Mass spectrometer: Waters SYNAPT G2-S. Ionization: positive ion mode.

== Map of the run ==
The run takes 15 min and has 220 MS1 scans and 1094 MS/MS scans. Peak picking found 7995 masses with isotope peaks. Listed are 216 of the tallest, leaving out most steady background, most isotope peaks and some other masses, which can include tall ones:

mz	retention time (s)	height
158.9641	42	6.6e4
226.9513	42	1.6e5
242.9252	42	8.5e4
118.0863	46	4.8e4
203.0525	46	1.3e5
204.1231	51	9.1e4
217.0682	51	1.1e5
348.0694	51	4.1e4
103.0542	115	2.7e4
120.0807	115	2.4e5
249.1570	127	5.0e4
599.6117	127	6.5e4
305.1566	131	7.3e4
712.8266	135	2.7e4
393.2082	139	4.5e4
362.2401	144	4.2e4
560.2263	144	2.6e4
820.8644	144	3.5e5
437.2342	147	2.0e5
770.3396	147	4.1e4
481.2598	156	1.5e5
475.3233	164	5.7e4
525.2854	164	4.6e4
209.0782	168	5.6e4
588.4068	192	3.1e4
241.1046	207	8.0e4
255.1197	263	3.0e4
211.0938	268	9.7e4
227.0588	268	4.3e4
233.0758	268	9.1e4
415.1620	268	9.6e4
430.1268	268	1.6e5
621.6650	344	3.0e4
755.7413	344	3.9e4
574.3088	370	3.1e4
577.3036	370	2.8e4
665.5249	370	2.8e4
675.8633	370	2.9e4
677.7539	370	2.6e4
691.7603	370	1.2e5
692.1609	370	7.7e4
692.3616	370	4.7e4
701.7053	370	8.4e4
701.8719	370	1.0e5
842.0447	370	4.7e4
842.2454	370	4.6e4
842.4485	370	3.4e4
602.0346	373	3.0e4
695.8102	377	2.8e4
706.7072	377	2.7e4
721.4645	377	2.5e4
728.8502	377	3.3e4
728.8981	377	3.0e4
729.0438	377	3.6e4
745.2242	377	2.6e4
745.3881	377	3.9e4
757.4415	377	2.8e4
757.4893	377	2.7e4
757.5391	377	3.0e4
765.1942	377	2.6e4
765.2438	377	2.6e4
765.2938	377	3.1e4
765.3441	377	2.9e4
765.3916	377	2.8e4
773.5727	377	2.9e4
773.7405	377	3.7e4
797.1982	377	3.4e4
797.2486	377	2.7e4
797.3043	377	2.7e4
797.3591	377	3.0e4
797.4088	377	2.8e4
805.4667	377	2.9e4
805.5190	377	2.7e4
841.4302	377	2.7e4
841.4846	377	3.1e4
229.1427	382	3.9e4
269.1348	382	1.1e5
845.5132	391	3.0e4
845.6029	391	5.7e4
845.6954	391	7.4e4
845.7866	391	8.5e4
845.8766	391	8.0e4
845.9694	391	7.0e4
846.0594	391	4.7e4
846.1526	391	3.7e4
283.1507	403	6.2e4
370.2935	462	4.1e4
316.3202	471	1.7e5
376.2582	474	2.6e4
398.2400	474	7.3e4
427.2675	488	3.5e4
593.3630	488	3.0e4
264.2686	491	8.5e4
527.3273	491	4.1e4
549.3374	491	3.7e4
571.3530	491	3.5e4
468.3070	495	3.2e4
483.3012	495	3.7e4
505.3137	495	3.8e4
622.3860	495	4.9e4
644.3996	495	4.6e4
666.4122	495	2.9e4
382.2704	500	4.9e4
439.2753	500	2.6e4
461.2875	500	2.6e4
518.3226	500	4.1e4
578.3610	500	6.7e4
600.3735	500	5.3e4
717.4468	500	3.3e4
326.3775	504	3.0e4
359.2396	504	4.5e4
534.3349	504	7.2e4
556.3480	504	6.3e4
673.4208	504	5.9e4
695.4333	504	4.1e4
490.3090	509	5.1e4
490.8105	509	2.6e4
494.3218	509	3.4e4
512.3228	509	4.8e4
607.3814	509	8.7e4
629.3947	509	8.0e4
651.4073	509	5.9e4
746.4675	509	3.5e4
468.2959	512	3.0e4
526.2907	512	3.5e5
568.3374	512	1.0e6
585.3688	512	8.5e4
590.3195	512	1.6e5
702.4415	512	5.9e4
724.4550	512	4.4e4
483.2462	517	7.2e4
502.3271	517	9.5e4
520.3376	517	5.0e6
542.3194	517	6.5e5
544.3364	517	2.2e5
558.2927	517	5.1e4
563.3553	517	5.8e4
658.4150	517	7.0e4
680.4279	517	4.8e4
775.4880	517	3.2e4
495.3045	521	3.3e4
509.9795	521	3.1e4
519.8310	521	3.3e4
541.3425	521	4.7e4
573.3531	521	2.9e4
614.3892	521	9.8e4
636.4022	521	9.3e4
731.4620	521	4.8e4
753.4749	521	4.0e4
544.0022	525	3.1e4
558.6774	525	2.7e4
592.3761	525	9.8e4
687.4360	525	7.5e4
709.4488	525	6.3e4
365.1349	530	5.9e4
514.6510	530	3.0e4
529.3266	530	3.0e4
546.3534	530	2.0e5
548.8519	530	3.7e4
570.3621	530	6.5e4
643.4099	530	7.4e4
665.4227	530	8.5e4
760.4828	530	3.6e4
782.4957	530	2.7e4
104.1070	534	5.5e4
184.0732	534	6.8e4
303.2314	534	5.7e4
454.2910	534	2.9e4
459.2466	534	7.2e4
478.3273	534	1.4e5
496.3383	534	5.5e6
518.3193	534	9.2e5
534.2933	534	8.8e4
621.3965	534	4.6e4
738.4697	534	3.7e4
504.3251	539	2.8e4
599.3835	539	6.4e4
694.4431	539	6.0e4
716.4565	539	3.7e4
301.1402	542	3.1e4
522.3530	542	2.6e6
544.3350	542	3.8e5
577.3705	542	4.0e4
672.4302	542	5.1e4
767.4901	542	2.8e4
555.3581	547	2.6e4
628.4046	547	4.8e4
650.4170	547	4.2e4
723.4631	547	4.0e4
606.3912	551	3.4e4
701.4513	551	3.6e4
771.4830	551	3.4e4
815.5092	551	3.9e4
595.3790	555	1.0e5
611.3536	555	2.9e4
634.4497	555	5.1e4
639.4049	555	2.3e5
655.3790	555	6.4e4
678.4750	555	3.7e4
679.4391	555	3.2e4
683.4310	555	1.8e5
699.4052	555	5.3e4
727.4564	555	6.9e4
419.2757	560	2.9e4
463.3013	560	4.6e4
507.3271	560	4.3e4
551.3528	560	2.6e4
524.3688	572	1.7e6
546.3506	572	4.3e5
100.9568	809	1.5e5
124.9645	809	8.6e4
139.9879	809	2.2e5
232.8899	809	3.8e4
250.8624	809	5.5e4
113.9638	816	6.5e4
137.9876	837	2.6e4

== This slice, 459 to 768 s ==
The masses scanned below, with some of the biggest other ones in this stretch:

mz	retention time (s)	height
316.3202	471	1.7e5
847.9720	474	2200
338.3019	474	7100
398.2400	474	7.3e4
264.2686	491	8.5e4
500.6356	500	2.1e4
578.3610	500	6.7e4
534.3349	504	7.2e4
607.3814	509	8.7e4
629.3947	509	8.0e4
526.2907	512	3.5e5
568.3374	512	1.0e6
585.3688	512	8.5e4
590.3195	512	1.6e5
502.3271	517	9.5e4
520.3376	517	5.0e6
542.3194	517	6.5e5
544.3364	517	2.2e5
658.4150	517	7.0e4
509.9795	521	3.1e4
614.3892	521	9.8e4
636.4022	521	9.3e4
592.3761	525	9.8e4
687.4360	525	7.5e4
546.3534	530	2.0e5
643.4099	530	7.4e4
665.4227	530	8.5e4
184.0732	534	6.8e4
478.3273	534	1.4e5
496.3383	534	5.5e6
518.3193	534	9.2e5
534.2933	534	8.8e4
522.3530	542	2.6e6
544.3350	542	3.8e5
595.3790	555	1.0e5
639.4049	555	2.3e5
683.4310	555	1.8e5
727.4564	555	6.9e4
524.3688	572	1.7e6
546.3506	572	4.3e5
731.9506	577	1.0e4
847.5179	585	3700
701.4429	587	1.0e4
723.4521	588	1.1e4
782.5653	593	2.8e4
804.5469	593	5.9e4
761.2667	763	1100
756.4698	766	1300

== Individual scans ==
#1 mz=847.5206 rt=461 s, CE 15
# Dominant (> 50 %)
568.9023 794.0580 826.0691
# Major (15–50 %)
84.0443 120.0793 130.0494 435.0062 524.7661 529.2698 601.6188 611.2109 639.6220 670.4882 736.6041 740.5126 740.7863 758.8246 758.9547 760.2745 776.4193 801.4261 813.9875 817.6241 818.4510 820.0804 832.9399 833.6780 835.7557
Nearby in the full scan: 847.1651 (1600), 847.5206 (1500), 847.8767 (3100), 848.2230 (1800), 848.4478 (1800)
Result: No annotation. The spectrum may be mixed.

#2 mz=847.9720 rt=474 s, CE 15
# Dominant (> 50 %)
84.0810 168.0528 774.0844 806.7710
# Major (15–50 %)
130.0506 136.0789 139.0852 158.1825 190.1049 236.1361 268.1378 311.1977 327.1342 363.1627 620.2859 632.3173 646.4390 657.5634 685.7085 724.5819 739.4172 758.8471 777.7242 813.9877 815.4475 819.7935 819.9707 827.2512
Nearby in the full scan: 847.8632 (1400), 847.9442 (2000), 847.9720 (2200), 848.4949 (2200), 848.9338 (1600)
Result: Unknown. The spectrum may be mixed.

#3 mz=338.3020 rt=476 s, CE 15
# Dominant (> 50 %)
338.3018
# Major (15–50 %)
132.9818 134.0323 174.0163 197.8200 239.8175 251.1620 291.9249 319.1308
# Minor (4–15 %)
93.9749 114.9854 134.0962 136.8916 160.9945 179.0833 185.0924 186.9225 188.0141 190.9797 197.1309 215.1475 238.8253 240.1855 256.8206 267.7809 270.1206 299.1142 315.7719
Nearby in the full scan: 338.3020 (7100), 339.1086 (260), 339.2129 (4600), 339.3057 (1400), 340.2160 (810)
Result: Ion formula probably C19H41NNaO2+. This ion alone may not settle the call. Much of the strong signal is not assigned to this ion.

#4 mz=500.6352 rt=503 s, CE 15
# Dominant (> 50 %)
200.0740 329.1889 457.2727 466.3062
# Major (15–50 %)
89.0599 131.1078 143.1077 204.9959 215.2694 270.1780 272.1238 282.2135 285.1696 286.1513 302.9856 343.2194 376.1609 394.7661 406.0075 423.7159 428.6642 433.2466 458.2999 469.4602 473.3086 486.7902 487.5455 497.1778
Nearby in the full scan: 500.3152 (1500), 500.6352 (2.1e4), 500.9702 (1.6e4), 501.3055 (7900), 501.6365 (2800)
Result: Likely multiply charged ion. This ion alone may not settle the call. The spectrum may be mixed.

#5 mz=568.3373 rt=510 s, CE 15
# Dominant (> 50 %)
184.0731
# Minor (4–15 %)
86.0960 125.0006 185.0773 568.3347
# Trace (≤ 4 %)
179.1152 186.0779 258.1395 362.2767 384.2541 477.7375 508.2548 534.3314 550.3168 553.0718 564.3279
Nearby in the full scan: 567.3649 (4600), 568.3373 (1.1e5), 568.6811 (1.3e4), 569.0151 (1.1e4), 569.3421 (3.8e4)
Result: Ion formula C30H51NO7P+; adduct and structure open.
Assigned peaks: 568.3347 C30H51NO7P+ precursor | 184.0731 C5H15NO4P+ | 125.0006 C2H6O4P+ | 86.0960 C5H12N+

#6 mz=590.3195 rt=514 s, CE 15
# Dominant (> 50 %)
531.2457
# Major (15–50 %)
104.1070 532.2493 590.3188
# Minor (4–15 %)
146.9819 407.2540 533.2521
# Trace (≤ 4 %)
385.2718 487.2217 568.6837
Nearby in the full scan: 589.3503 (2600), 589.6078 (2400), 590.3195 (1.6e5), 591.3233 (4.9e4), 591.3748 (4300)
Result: Tentatively the lipid LPC 22:6 (C30H50NO7P, [M+Na]+).
Assigned peaks: 590.3188 C30H50NNaO7P+ precursor | 531.2457 C27H41NaO7P+ loss of C3H9N | 146.9819 C2H5NaO4P+ | 104.1070 C5H14NO+

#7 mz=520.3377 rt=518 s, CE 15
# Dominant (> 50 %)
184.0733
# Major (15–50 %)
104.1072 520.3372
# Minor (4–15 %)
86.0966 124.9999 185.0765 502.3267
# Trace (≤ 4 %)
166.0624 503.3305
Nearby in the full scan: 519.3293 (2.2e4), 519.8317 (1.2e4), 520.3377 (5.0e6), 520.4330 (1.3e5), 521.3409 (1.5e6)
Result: Lipid: LPC 18:2 (C26H50NO7P, [M+H]+).
Assigned peaks: 520.3372 C26H51NO7P+ precursor | 502.3267 C26H49NO6P+ loss of H2O | 184.0733 C5H15NO4P+ | 124.9999 C2H6O4P+ | 104.1072 C5H14NO+ | 86.0966 C5H12N+

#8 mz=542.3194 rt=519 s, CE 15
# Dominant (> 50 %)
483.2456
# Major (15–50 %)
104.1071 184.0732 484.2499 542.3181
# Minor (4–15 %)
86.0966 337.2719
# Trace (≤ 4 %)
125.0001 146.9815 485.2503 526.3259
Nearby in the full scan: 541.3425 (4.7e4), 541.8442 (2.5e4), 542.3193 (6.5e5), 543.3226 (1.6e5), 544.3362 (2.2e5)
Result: Appears at about the same time as scan 7, and together they fit one molecule, C26H50NO7P, as [M+H]+ there and [M+Na]+ here. So this ion is probably C26H50NNaO7P+.
Assigned peaks: 542.3181 C26H50NNaO7P+ precursor | 483.2456 C23H41NaO7P+ loss of C3H9N | 104.1071 C5H14NO+ | 86.0966 C5H12N+

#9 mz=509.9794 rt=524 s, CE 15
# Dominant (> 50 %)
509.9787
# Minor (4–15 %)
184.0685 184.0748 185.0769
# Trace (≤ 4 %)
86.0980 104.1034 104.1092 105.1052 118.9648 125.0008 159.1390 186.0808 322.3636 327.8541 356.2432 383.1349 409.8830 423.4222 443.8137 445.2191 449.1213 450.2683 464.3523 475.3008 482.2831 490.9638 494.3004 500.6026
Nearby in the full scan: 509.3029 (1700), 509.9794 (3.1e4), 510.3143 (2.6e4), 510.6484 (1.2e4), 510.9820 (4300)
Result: Likely multiply charged ion. This ion alone may not settle the call. The spectrum may be mixed.

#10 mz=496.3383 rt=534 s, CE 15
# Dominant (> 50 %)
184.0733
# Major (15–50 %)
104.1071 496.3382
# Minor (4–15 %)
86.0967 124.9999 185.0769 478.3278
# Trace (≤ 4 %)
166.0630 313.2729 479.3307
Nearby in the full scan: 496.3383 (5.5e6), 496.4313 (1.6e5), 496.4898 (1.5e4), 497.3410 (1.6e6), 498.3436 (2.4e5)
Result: lysophosphatidylcholine; LPC 16:0; C24H50NO7P; [M+H]+.
Assigned peaks: 496.3382 C24H51NO7P+ precursor | 478.3278 C24H49NO6P+ loss of H2O | 184.0733 C5H15NO4P+ | 124.9999 C2H6O4P+ | 104.1071 C5H14NO+ | 86.0967 C5H12N+

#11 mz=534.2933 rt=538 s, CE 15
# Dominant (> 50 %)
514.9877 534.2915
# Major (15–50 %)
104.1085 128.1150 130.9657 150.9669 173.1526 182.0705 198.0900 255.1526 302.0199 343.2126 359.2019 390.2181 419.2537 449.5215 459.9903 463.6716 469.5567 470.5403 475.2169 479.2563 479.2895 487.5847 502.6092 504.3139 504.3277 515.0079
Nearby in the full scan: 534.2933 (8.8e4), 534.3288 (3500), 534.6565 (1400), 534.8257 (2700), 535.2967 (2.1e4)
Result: Comes out with scan 10, and the two masses fit one molecule, C24H50NO7P, as [M+H]+ there and [M+K]+ here. So this ion is probably C24H50KNO7P+.

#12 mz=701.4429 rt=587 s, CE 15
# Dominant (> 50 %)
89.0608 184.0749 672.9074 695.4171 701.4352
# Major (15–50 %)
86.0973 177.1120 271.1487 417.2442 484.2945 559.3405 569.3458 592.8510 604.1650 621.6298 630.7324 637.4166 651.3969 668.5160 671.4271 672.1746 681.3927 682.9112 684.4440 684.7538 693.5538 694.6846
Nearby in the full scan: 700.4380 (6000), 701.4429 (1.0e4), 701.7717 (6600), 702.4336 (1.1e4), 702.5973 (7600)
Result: Likely multiply charged ion. This ion alone may not settle the call. The spectrum may be mixed.

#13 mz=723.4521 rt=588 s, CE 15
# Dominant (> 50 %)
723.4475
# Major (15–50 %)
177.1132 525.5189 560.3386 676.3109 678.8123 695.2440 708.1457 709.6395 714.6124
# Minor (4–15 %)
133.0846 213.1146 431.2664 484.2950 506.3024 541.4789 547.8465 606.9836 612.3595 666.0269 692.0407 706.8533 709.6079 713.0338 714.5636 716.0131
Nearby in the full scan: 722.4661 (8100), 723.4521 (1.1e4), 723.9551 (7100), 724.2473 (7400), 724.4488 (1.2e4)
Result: Likely multiply charged ion. This ion alone may not settle the call. The spectrum may be mixed.

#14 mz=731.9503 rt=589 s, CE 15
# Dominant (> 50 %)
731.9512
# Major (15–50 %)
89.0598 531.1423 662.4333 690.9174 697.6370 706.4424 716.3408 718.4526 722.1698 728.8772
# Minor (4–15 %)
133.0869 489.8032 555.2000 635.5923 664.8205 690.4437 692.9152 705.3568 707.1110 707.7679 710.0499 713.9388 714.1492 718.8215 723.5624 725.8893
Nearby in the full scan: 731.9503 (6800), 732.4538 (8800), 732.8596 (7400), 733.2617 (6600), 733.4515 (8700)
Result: Likely multiply charged ion. This ion alone may not settle the call. The spectrum may be mixed.

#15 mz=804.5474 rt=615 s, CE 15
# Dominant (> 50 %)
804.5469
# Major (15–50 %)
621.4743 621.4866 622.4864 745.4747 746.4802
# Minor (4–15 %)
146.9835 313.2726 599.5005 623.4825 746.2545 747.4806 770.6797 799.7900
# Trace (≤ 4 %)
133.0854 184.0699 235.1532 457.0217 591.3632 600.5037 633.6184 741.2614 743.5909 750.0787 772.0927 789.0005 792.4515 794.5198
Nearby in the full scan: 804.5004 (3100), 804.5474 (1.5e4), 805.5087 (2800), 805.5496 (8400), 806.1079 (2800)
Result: Tentatively the lipid PC 36:4 (C44H80NO8P, [M+Na]+). The spectrum may be mixed.
Assigned peaks: 804.5469 C44H80NNaO8P+ precursor | 745.4747 C41H71NaO8P+ loss of C3H9N | 313.2726 C19H37O3+ | 235.1532 C11H23O5+ | 146.9835 C4H4O4P+

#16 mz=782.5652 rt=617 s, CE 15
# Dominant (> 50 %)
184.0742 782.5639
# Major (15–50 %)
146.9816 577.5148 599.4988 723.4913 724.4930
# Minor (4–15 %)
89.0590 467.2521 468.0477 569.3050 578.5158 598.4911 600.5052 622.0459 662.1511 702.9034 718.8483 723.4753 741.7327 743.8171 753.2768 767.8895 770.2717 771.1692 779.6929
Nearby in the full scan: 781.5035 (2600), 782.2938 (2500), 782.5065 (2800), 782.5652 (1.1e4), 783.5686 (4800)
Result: Appears at about the same time as scan 15, and the two masses fit one molecule, C44H80NO8P, as [M+Na]+ there and [M+H]+ here. Without that clue: Ion formula probably C42H82NNaO8P+. Likely class: Glycerophospholipids. The spectrum may be mixed.
Assigned peaks: 782.5639 C42H82NNaO8P+ precursor | 724.4930 C38H72NNaO8P+ loss of C4H10 | 723.4913 C39H73NaO8P+ loss of C3H9N | 598.4911 C33H70NNaO4P+ loss of C9H12O4 | 467.2521 C23H41NaO6P+ | 146.9816 C2H5NaO4P+

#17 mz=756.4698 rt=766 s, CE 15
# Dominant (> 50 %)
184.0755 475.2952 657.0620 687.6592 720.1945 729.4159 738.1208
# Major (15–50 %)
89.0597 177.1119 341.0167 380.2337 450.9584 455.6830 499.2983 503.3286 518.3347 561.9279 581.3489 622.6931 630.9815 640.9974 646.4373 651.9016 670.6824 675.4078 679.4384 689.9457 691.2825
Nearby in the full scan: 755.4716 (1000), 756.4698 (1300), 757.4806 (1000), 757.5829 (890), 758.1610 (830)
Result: Unassigned. The spectrum may be mixed.

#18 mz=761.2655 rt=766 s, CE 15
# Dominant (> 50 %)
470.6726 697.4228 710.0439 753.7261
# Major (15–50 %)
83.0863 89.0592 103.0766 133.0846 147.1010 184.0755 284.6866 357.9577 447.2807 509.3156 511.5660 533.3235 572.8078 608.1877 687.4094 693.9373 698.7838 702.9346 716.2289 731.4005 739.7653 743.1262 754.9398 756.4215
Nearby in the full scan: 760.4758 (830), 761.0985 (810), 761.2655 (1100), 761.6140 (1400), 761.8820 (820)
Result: Not annotated. The spectrum may be mixed.

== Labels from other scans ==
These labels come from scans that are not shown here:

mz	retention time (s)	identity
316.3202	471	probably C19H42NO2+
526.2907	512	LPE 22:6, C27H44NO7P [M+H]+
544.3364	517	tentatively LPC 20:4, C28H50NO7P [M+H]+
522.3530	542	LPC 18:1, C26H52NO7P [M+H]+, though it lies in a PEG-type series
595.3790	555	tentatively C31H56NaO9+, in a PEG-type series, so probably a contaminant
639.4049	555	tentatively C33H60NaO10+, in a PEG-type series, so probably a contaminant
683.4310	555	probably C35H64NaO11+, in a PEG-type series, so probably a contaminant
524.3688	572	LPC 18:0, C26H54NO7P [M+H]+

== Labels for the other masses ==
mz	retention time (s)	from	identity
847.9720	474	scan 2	unassigned
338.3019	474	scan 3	tentatively C19H41NNaO2+ (the spectrum may be mixed)
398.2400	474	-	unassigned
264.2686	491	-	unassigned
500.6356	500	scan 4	probably a multiply charged ion, in a PEG-type series, so probably a contaminant
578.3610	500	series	likely a PEG-type polymer or detergent, one of a series 44.026 Da apart in neutral mass
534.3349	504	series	likely a PEG-type polymer or detergent, one of a series 44.026 Da apart in neutral mass
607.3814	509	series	likely a PEG-type polymer or detergent, one of a series 44.026 Da apart in neutral mass
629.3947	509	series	likely a PEG-type polymer or detergent, one of a series 44.026 Da apart in neutral mass
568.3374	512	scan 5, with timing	probably [M+H]+ of the molecule that gives 590.3195 (tentatively LPC 22:6)
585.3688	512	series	likely a PEG-type polymer or detergent, one of a series 44.026 Da apart in neutral mass
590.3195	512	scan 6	tentatively LPC 22:6, C30H50NO7P [M+Na]+
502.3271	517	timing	probably [M+H-H2O]+ of the molecule that gives 520.3376 (LPC 18:2)
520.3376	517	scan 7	LPC 18:2, C26H50NO7P [M+H]+
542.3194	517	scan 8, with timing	probably [M+Na]+ of the molecule that gives 520.3376 (LPC 18:2)
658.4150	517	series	likely a PEG-type polymer or detergent, one of a series 44.026 Da apart in neutral mass
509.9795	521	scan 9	probably a multiply charged ion, in a PEG-type series, so probably a contaminant
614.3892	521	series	likely a PEG-type polymer or detergent, one of a series 44.026 Da apart in neutral mass
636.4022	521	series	likely a PEG-type polymer or detergent, one of a series 44.026 Da apart in neutral mass
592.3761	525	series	likely a PEG-type polymer or detergent, one of a series 44.026 Da apart in neutral mass
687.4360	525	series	likely a PEG-type polymer or detergent, one of a series 44.026 Da apart in neutral mass
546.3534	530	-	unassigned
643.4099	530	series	likely a PEG-type polymer or detergent, one of a series 44.026 Da apart in neutral mass
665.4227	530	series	likely a PEG-type polymer or detergent, one of a series 44.026 Da apart in neutral mass
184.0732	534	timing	probably an in-source fragment of the molecule that gives 496.3383 (LPC 16:0)
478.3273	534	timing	probably [M+H-H2O]+ of the molecule that gives 496.3383 (LPC 16:0)
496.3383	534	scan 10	LPC 16:0, C24H50NO7P [M+H]+
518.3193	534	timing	probably [M+Na]+ of the molecule that gives 496.3383 (LPC 16:0)
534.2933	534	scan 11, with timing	probably [M+K]+ of the molecule that gives 496.3383 (LPC 16:0)
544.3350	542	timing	probably [M+Na]+ of the molecule that gives 522.3530 (LPC 18:1), though it lies in a PEG-type series
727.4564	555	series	likely a PEG-type polymer or detergent, one of a series 44.026 Da apart in neutral mass
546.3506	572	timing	probably [M+Na]+ of the molecule that gives 524.3688 (LPC 18:0)
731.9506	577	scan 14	probably a multiply charged ion
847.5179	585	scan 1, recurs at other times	unassigned (perhaps background, or a peak's tail)
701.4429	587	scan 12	probably a multiply charged ion
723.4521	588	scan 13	probably a multiply charged ion
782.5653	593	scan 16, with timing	tentatively C42H82NNaO8P+ (the spectrum may be mixed), though it may just be [M+H]+ of the molecule that gives 804.5469 (tentatively PC 36:4)
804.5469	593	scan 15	tentatively PC 36:4, C44H80NO8P [M+Na]+ (the spectrum may be mixed)
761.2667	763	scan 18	unassigned
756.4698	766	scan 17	unassigned

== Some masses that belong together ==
- At 512 s, 2 masses probably come from one molecule, tentatively LPC 22:6 (C30H50NO7P): 590.3195 [M+Na]+ and 568.3374 [M+H]+.
- At 517 s, 3 masses probably come from one molecule, LPC 18:2 (C26H50NO7P): 520.3376 [M+H]+, 542.3194 [M+Na]+ and 502.3271 [M+H-H2O]+.
- At 534 s, 5 masses probably come from one molecule, LPC 16:0 (C24H50NO7P): 496.3383 [M+H]+, 518.3193 [M+Na]+, 534.2933 [M+K]+, 478.3273 [M+H-H2O]+ and 184.0732 fragment.
- At 542 s, 2 masses probably come from one molecule, LPC 18:1 (C26H52NO7P), though it lies in a PEG-type series: 522.3530 [M+H]+ and 544.3350 [M+Na]+.
- At 572 s, 2 masses probably come from one molecule, LPC 18:0 (C26H54NO7P): 524.3688 [M+H]+ and 546.3506 [M+Na]+.